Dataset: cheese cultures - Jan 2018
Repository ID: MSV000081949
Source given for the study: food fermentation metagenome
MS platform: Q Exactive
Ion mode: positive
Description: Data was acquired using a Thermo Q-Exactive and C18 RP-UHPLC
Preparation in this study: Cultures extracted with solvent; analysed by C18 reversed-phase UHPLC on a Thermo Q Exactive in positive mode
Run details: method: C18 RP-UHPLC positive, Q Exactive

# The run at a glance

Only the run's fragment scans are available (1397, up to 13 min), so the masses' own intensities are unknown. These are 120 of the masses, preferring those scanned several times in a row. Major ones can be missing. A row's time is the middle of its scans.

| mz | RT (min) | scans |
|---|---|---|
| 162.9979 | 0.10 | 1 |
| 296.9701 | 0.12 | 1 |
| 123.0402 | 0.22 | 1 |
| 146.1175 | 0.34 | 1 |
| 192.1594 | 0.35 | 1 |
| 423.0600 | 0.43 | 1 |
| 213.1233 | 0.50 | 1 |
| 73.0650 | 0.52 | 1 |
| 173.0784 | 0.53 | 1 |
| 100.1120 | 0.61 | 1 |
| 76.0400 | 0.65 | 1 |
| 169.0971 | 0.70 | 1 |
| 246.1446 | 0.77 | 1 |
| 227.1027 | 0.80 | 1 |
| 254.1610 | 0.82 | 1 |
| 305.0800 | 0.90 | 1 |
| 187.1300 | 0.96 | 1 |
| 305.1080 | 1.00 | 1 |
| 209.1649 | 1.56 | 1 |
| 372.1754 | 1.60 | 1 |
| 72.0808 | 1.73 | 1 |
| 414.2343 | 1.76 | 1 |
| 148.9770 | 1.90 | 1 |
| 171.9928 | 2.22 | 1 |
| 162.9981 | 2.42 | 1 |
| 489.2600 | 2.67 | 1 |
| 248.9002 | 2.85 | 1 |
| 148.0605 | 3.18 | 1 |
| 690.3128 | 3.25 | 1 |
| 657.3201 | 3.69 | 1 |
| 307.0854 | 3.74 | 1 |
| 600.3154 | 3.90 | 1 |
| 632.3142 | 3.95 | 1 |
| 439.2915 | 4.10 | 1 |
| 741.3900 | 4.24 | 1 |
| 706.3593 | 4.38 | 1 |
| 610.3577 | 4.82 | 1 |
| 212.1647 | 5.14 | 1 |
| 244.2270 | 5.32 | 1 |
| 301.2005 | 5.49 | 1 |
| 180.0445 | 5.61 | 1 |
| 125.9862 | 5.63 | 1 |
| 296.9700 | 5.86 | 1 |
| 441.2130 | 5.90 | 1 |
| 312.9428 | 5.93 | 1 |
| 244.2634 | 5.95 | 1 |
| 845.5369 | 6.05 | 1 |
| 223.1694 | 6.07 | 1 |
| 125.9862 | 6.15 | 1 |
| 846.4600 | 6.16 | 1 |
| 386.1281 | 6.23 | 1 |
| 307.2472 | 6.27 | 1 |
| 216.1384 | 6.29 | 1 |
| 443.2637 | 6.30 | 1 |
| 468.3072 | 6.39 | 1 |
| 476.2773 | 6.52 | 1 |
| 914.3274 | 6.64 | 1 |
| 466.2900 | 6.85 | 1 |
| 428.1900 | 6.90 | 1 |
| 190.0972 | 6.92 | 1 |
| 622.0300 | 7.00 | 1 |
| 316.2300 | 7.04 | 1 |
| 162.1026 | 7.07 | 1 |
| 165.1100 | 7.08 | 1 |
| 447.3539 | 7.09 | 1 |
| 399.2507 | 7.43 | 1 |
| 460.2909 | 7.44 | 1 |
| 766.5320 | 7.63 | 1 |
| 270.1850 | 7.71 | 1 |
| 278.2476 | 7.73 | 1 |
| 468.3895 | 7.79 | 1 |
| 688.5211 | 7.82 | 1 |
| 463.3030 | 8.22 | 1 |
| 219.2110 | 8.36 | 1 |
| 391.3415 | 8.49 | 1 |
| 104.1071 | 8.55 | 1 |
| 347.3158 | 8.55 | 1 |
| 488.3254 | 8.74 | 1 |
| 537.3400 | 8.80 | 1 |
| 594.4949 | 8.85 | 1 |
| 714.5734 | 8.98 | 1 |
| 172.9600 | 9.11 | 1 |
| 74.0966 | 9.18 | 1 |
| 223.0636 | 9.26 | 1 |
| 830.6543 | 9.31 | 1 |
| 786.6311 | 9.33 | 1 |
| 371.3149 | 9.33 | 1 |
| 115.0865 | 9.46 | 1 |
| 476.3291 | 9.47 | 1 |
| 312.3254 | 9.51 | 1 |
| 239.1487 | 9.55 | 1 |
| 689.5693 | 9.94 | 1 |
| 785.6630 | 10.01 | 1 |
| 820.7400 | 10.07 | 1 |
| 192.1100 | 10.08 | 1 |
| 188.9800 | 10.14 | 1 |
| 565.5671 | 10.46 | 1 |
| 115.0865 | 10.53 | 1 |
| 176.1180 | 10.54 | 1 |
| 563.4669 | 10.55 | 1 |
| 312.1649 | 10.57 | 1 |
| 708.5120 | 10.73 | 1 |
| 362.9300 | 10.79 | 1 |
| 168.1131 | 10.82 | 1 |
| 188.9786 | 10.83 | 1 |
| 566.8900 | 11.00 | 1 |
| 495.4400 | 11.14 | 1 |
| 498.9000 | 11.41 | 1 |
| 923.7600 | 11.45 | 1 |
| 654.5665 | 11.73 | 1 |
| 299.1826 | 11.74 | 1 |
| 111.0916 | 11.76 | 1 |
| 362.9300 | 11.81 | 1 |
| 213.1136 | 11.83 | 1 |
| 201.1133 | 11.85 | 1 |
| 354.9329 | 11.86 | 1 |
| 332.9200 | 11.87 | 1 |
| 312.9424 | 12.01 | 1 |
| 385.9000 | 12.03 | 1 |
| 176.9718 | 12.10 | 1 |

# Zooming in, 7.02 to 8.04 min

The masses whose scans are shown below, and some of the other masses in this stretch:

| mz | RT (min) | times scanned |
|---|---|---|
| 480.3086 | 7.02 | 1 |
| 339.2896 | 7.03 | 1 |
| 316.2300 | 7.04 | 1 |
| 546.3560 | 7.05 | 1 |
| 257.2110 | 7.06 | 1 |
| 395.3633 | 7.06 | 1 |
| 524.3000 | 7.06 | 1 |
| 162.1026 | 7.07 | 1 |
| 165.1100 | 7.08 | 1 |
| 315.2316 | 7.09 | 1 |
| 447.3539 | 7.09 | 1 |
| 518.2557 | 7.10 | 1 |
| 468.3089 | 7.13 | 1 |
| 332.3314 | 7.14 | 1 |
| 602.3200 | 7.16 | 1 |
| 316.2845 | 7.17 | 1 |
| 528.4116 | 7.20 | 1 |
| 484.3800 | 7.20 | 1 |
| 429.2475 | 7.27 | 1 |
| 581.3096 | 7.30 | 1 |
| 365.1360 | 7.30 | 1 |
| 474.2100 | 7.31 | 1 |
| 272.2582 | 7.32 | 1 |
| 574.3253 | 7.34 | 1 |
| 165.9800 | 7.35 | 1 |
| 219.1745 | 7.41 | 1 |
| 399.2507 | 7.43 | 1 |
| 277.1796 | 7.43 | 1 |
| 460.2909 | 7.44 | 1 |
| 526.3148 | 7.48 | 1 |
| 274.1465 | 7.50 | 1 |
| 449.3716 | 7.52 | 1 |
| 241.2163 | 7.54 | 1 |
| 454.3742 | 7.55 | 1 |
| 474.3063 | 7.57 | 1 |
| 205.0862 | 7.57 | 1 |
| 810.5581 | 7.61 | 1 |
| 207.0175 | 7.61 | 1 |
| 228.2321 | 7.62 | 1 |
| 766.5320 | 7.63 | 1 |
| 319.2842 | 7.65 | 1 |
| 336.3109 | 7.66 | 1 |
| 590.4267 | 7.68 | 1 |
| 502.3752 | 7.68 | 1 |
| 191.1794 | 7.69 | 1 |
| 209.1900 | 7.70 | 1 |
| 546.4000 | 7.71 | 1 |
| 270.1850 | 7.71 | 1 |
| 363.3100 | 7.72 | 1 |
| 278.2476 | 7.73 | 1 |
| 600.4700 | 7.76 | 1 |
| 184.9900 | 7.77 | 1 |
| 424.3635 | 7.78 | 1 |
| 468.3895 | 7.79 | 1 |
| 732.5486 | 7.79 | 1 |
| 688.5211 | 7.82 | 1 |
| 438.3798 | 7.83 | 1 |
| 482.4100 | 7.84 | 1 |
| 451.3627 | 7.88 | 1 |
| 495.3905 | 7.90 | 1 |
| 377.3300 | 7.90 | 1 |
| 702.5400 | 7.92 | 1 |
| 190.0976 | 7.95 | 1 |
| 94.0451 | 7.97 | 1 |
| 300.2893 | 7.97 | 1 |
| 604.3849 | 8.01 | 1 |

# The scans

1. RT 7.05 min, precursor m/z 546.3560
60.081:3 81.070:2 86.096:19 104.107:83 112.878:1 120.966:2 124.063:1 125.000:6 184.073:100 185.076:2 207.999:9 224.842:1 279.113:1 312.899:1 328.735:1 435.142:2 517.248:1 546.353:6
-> lysophosphatidylcholine; LPC 20:3; C28H52NO7P; [M+H]+.
Annotated peaks:
- 546.353 precursor
- 184.073 C5H15NO4P+
- 125.000 C2H6O4P+
- 104.107 C5H14NO+
- 86.096 C5H12N+

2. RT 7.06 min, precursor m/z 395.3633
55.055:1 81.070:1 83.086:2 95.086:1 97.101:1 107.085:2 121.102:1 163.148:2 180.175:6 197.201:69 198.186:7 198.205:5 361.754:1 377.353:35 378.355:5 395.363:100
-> Tentative composition C24H47N2O2+.
Annotated peaks:
- 395.363 precursor
- 377.353 C24H45N2O+
- 198.186 C12H24NO+
- 197.201 C12H25N2+
- 180.175 C12H22N+

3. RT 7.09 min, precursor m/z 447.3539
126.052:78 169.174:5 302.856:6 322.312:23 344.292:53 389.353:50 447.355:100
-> [M+Na]+ of C25H48N2O3; a weak lead is CCCCCCCCC=CCCCCCCCC(=O)NCCC[N+](C)(C)CC(=O)[O-] or something close to it.
Annotated peaks:
- 447.355 precursor
- 389.353 C25H45N2O+
- 344.292 C21H39NNaO+
- 126.052 C4H9NNaO2+

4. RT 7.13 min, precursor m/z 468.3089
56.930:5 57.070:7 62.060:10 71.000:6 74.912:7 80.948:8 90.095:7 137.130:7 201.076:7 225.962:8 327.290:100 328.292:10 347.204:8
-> Fragments are those of a lysophosphatidylethanolamine. Mass fits LPE 17:0, C22H46NO7P, as [M+H]+.
Annotated peaks:
- 327.290 C20H39O3+
- 62.060 C2H8NO+
- 57.070 C4H9+

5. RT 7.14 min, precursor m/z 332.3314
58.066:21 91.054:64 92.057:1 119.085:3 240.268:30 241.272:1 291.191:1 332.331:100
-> The ion is C23H42N+. Likely class: Benzene and substituted derivatives.
Annotated peaks:
- 332.331 precursor
- 240.268 C16H34N+
- 119.085 C9H11+
- 91.054 C7H7+
- 58.066 C3H8N+

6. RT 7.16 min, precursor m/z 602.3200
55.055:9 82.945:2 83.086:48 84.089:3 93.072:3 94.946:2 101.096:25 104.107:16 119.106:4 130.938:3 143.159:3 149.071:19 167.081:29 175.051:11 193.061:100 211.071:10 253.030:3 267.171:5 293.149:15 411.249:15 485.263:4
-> Low-mass fragments fit 167.081 C8H11N2O2+, 104.107 C5H14NO+, 101.096 C6H13O+, 83.086 C6H11+, 55.055 C4H7+. No formula scored well. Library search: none.

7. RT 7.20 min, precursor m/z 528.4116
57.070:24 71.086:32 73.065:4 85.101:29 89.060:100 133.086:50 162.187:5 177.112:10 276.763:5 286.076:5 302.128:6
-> [M+NH4]+ of C26H54O9; probably CCCCCCCCCCOCCOCCOCCOCCOCCOCCOCCOCCO or a near isomer.
Annotated peaks:
- 177.112 C8H17O4+
- 133.086 C6H13O3+
- 89.060 C4H9O2+
- 85.101 C6H13+
- 73.065 C4H9O+
- 71.086 C5H11+
- 57.070 C4H9+

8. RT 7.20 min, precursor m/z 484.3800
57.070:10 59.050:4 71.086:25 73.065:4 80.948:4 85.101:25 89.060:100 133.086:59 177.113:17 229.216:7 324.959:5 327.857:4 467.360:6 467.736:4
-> Low-mass fragments fit 133.086 C6H13O3+, 89.060 C4H9O2+, 85.101 C6H13+, 71.086 C5H11+, 57.070 C4H9+. No formula scored well. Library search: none.

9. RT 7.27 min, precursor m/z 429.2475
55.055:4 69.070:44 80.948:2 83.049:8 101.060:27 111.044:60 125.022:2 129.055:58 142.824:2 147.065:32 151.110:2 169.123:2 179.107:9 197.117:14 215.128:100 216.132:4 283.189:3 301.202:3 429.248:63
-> The ion is C22H37O8+.
Annotated peaks:
- 429.248 precursor
- 215.128 C11H19O4+
- 197.117 C11H17O3+
- 179.107 C11H15O2+
- 147.065 C6H11O4+
- 129.055 C6H9O3+
- 111.044 C6H7O2+
- 101.060 C5H9O2+
- 83.049 C5H7O+
- 69.070 C5H9+

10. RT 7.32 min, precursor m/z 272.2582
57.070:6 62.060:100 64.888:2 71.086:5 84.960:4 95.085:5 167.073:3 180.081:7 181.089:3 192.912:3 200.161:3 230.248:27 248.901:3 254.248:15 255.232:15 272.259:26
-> Lipid: NAE 14:0 (C16H33NO2, [M+H]+).
Annotated peaks:
- 272.259 precursor
- 255.232 C16H31O2+
- 254.248 C16H32NO+
- 230.248 C14H32NO+
- 95.085 C7H11+
- 71.086 C5H11+
- 62.060 C2H8NO+
- 57.070 C4H9+

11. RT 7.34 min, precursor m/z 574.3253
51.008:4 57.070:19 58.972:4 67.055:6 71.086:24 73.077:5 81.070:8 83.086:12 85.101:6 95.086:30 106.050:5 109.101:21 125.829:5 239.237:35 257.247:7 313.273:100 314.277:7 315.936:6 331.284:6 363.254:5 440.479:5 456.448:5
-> A weak lead: SQMG 16:0, C25H48O11S, [M+NH4]+.
Annotated peaks:
- 363.254 C22H35O4+
- 331.284 C19H39O4+
- 313.273 C19H37O3+
- 257.247 C16H33O2+
- 239.237 C16H31O+
- 109.101 C8H13+
- 95.086 C7H11+
- 85.101 C6H13+
- 83.086 C6H11+
- 81.070 C6H9+
- 71.086 C5H11+
- 67.055 C5H7+
- 57.070 C4H9+

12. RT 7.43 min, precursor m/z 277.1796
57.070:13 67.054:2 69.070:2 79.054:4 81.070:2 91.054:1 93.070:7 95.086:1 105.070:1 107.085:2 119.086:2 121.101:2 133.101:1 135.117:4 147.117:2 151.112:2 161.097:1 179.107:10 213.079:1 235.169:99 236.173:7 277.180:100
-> The ion is C17H25O3+.
Annotated peaks:
- 277.180 precursor
- 235.169 C15H23O2+
- 179.107 C11H15O2+
- 135.117 C10H15+
- 93.070 C7H9+
- 79.054 C6H7+
- 57.070 C4H9+

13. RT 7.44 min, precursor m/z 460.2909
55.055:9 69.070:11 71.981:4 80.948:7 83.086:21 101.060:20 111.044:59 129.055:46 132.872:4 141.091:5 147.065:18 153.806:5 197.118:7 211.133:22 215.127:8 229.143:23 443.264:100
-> Likely formula C23H38O8 ([M+NH4]+, ion C23H42NO8+).
Annotated peaks:
- 443.264 C23H39O8+
- 229.143 C12H21O4+
- 215.127 C11H19O4+
- 211.133 C12H19O3+
- 197.118 C11H17O3+
- 147.065 C6H11O4+
- 141.091 C8H13O2+
- 129.055 C6H9O3+
- 111.044 C6H7O2+
- 101.060 C5H9O2+
- 83.086 C6H11+
- 69.070 C5H9+
- 55.055 C4H7+
Possible structures for C23H38O8 [M+NH4]+ (probability):
- CC1(C)COC(=O)CCCCC(=O)OCCCCCCOC(=O)CCCCC(=O)OC1 0.26
- CC1(C)CCOC(=O)CCCCC(=O)OCC(C)(C)COC(=O)CCCCC(=O)OC1 (in silico) 0.12
- none of these 0.62

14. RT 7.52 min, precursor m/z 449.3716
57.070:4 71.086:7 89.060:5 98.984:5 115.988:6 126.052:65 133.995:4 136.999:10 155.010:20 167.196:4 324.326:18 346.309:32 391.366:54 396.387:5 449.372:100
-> [M+Na]+ of C25H50N2O3; a weak lead is carboxymethyl-dimethyl-[3-(octadecanoylamino)propyl]azanium, CCCCCCCCCCCCCCCCCC(=O)NCCC[N+](C)(C)CC(=O)[O-] or something close to it.
Annotated peaks:
- 449.372 precursor
- 391.366 C23H48N2NaO+
- 346.309 C21H41NNaO+
- 324.326 C21H42NO+
- 126.052 C4H9NNaO2+
- 71.086 C5H11+
- 57.070 C4H9+

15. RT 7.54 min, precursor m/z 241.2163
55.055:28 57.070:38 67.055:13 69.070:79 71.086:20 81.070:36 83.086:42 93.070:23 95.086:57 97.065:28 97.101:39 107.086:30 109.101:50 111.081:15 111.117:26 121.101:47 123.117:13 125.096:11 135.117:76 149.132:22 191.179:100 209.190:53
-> Likely formula C15H28O2 ([M+H]+, ion C15H29O2+).
Annotated peaks:
- 209.190 C14H25O+
- 191.179 C14H23+
- 125.096 C8H13O+
- 123.117 C9H15+
- 121.101 C9H13+
- 111.117 C8H15+
- 111.081 C7H11O+
- 109.101 C8H13+
- 107.086 C8H11+
- 97.101 C7H13+
- 97.065 C6H9O+
- 95.086 C7H11+
- 93.070 C7H9+
- 83.086 C6H11+
- 81.070 C6H9+
- 71.086 C5H11+
- 69.070 C5H9+
- 67.055 C5H7+
- 57.070 C4H9+
- 55.055 C4H7+

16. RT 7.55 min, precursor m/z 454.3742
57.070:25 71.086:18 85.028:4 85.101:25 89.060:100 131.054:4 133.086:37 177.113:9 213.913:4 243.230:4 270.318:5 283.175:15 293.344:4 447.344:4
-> [M+NH4]+ of C23H48O7; a weak lead is CCCCCCCCCCCOCCOCCOCCOCCOCCOCCO or something close to it. Likely class: Organooxygen compounds.
Annotated peaks:
- 283.175 C12H27O7+
- 177.113 C8H17O4+
- 133.086 C6H13O3+
- 89.060 C4H9O2+
- 85.101 C6H13+
- 85.028 C4H5O2+
- 71.086 C5H11+
- 57.070 C4H9+

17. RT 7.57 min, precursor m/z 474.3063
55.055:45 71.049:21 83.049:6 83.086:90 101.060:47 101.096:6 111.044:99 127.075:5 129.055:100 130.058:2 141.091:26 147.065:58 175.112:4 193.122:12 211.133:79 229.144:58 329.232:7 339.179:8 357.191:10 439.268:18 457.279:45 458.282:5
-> The ion is C24H44NO8+.
Annotated peaks:
- 457.279 C24H41O8+
- 439.268 C24H39O7+
- 357.191 C18H29O7+
- 329.232 C18H33O5+
- 229.144 C12H21O4+
- 211.133 C12H19O3+
- 193.122 C12H17O2+
- 175.112 C12H15O+
- 147.065 C6H11O4+
- 141.091 C8H13O2+
- 129.055 C6H9O3+
- 127.075 C7H11O2+
- 111.044 C6H7O2+
- 101.096 C6H13O+
- 101.060 C5H9O2+
- 83.086 C6H11+
- 83.049 C5H7O+
- 71.049 C4H7O+
- 55.055 C4H7+

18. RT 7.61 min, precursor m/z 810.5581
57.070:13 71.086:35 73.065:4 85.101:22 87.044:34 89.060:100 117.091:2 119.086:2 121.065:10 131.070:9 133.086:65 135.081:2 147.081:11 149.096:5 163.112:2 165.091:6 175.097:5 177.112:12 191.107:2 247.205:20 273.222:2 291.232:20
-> Likely formula C41H76O14 ([M+NH4]+, ion C41H80NO14+). Likely class: Phenol ethers.
Annotated peaks:
- 291.232 C19H31O2+
- 247.205 C17H27O+
- 177.112 C8H17O4+
- 175.097 C8H15O4+
- 165.091 C10H13O2+
- 149.096 C10H13O+
- 147.081 C10H11O+
- 133.086 C6H13O3+
- 131.070 C6H11O3+
- 121.065 C8H9O+
- 89.060 C4H9O2+
- 87.044 C4H7O2+
- 85.101 C6H13+
- 73.065 C4H9O+
- 71.086 C5H11+
- 57.070 C4H9+
Possible structures for C41H76O14 [M+NH4]+ (probability):
- CCCCCCCCCc1ccc(OCCOCCOCCOCCOCCOCCOCCOCCOCCOCCOCCOCCOCCO)cc1 0.46
- CCCCCCC(C)(C)c1ccc(OCCOCCOCCOCCOCCOCCOCCOCCOCCOCCOCCOCCOCCO)cc1 0.07
- CCC(C)CCC(CC)c1ccc(OCCOCCOCCOCCOCCOCCOCCOCCOCCOCCOCCOCCOCCO)cc1 0.05
- CCCCCC(C)(CC)c1ccc(OCCOCCOCCOCCOCCOCCOCCOCCOCCOCCOCCOCCOCCO)cc1 0.04
- none of these 0.38

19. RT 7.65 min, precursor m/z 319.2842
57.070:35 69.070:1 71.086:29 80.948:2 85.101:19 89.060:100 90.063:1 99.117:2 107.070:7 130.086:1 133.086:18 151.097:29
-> Putatively Triethylene Glycol Monododecyl Ether (C18H38O4, [M+H]+): CCCCCCCCCCCCOCCOCCOCCO Chain isomers are possible.
Annotated peaks:
- 151.097 C6H15O4+
- 107.070 C4H11O3+
- 99.117 C7H15+
- 85.101 C6H13+
- 71.086 C5H11+
- 57.070 C4H9+

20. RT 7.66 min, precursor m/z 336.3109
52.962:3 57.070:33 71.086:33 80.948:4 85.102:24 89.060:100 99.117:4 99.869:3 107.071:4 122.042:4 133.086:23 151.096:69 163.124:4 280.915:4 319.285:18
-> Comes out with scan 19, and together they fit one molecule, C18H38O4, as [M+H]+ there and [M+NH4]+ here. [M+NH4]+ of C18H38O4; probably Triethylene Glycol Monododecyl Ether, CCCCCCCCCCCCOCCOCCOCCO or a near isomer. Likely class: Organooxygen compounds.
Annotated peaks:
- 319.285 C18H39O4+
- 151.096 C6H15O4+
- 107.071 C4H11O3+
- 99.117 C7H15+
- 85.102 C6H13+
- 71.086 C5H11+
- 57.070 C4H9+

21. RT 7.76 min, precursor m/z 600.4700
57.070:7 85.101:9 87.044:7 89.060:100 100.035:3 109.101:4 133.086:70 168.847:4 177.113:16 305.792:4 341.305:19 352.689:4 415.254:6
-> [M+NH4]+ of C30H62O10; probably Polidocanol, CCCCCCCCCCCCOCCOCCOCCOCCOCCOCCOCCOCCOCCO or a near isomer.
Annotated peaks:
- 415.254 C18H39O10+
- 177.113 C8H17O4+
- 133.086 C6H13O3+
- 109.101 C8H13+
- 89.060 C4H9O2+
- 87.044 C4H7O2+
- 85.101 C6H13+
- 57.070 C4H9+

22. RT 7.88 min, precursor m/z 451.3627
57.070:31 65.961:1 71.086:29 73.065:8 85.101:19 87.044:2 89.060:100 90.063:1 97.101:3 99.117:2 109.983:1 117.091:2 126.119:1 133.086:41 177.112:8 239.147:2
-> [M+H]+ of C24H50O7; a weak lead is Hexaethylene glycol monododecyl ether, CCCCCCCCCCCCOCCOCCOCCOCCOCCOCCO or something close to it. Likely class: Organooxygen compounds.
Annotated peaks:
- 85.101 C6H13+
- 73.065 C4H9O+
- 71.086 C5H11+
- 57.070 C4H9+

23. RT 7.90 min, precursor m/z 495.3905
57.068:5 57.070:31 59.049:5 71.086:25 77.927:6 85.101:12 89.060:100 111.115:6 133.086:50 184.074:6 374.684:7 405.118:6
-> Likely formula C26H54O8 ([M+H]+, ion C26H55O8+). Likely class: Organooxygen compounds.
Annotated peaks:
- 133.086 C6H13O3+
- 89.060 C4H9O2+
- 85.101 C6H13+
- 71.086 C5H11+
- 59.049 C3H7O+
- 57.070 C4H9+
Possible structures for C26H54O8 [M+H]+ (probability):
- Dodecylheptaglycol, CCCCCCCCCCCCOCCOCCOCCOCCOCCOCCOCCO 0.48
- none of these 0.52

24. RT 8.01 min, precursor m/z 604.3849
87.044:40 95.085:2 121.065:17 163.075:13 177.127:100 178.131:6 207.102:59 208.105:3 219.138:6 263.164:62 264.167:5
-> [M+NH4]+ of C34H50O8, probably Cc1cc(CCC(=O)OCCOCCOCCOC(=O)CCc2cc(C)c(O)c(C(C)(C)C)c2)cc(C(C)(C)C)c1O.
Annotated peaks:
- 263.164 C16H23O3+ from *CCOC(=O)CCc1cc(C)c(O)c(C(C)(C)C)c1
- 219.138 C14H19O2+ from *C(=O)CCc1cc(C)c(O)c(C(C)(C)C)c1
- 207.102 C12H15O3+
- 177.127 C12H17O+ from *Cc1cc(C)c(O)c(C(C)(C)C)c1
- 163.075 C10H11O2+
- 121.065 C8H9O+
- 87.044 C4H7O2+
Possible structures for C34H50O8 [M+NH4]+ (probability):
- Cc1cc(CCC(=O)OCCOCCOCCOC(=O)CCc2cc(C)c(O)c(C(C)(C)C)c2)cc(C(C)(C)C)c1O 0.85
- none of these 0.15

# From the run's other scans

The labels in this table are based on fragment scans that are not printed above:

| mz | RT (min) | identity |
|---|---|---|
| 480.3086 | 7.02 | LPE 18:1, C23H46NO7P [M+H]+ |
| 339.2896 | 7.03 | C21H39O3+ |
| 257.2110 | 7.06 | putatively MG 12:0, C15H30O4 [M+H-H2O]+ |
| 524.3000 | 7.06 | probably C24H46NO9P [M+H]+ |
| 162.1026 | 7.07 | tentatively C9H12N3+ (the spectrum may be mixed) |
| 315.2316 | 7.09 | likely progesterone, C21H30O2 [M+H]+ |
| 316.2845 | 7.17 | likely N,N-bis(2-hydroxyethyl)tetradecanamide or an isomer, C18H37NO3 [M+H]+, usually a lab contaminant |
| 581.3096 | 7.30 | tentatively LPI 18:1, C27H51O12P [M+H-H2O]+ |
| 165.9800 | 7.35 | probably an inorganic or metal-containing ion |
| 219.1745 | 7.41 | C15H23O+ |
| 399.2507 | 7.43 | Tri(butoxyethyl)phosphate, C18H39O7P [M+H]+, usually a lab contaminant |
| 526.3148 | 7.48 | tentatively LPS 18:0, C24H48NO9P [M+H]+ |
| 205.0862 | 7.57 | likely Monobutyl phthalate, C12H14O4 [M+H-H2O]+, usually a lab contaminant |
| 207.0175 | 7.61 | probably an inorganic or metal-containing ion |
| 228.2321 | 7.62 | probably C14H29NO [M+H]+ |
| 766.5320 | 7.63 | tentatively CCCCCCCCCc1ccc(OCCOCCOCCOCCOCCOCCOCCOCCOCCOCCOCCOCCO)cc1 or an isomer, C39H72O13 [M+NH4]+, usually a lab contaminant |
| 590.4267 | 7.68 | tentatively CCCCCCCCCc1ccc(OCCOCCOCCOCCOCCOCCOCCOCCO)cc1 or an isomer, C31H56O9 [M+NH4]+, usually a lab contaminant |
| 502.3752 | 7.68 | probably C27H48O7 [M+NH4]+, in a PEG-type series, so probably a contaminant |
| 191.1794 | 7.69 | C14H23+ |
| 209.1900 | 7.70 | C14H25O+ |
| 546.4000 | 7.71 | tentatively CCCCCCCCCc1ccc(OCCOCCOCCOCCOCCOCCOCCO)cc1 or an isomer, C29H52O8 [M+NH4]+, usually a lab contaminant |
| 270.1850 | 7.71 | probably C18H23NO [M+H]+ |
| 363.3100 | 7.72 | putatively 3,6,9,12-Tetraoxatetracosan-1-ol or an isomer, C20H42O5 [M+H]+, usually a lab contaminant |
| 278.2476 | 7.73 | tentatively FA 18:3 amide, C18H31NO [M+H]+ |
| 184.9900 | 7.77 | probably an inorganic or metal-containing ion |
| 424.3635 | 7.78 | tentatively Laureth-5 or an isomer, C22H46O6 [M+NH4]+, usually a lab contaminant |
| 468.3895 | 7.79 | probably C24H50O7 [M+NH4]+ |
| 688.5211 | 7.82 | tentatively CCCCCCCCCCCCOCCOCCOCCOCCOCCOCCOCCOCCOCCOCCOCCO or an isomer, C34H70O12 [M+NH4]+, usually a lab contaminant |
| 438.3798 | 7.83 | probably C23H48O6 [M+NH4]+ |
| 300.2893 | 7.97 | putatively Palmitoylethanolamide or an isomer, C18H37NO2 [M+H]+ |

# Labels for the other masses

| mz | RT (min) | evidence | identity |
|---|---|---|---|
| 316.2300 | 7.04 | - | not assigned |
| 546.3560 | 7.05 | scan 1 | LPC 20:3, C28H52NO7P [M+H]+ |
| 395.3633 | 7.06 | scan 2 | tentatively C24H47N2O2+ |
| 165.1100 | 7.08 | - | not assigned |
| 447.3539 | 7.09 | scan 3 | tentatively CCCCCCCCC=CCCCCCCCC(=O)NCCC[N+](C)(C)CC(=O)[O-] or an isomer, C25H48N2O3 [M+Na]+, usually a lab contaminant |
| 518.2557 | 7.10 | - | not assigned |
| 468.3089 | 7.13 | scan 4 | LPE 17:0, C22H46NO7P [M+H]+ |
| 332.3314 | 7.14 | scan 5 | C23H42N+ |
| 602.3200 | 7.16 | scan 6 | not assigned |
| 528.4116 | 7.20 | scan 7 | likely CCCCCCCCCCOCCOCCOCCOCCOCCOCCOCCOCCO or an isomer, C26H54O9 [M+NH4]+, usually a lab contaminant |
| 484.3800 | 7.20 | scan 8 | not assigned |
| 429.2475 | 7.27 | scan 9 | C22H37O8+ |
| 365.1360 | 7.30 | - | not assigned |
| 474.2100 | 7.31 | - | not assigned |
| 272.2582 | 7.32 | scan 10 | NAE 14:0, C16H33NO2 [M+H]+ |
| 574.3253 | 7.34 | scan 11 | tentatively SQMG 16:0, C25H48O11S [M+NH4]+ |
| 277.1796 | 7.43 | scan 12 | C17H25O3+ |
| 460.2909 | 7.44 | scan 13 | probably C23H38O8 [M+NH4]+ |
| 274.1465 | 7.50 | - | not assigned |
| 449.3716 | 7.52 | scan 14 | tentatively carboxymethyl-dimethyl-[3-(octadecanoylamino)propyl]azanium or an isomer, C25H50N2O3 [M+Na]+, usually a lab contaminant |
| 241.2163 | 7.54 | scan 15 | probably C15H28O2 [M+H]+ |
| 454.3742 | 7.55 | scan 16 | tentatively CCCCCCCCCCCOCCOCCOCCOCCOCCOCCO or an isomer, C23H48O7 [M+NH4]+, usually a lab contaminant |
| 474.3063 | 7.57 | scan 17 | C24H44NO8+ |
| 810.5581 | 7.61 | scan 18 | probably C41H76O14 [M+NH4]+, in a PEG-type series, so probably a contaminant |
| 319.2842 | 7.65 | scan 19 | putatively Triethylene Glycol Monododecyl Ether or an isomer, C18H38O4 [M+H]+, usually a lab contaminant |
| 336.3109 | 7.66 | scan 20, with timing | probably [M+NH4]+ of the molecule that gives 319.2842 (putatively Triethylene Glycol Monododecyl Ether or an isomer), usually a lab contaminant |
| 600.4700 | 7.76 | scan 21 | likely Polidocanol or an isomer, C30H62O10 [M+NH4]+, usually a lab contaminant |
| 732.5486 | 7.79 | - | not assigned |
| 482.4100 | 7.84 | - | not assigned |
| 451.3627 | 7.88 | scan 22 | tentatively Hexaethylene glycol monododecyl ether or an isomer, C24H50O7 [M+H]+, usually a lab contaminant |
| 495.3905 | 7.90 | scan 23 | probably C26H54O8 [M+H]+, in a PEG-type series, so probably a contaminant |
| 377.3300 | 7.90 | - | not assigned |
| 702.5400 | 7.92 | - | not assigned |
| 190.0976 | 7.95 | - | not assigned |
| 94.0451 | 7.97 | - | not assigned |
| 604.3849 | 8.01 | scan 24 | likely Cc1cc(CCC(=O)OCCOCCOCCOC(=O)CCc2cc(C)c(O)c(C(C)(C)C)c2)cc(C(C)(C)C)c1O, C34H50O8 [M+NH4]+, usually a lab contaminant |

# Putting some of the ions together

- At 7.65 min, 2 masses probably come from one molecule, putatively Triethylene Glycol Monododecyl Ether or an isomer (C18H38O4), usually a lab contaminant: 319.2842 [M+H]+ and 336.3109 [M+NH4]+.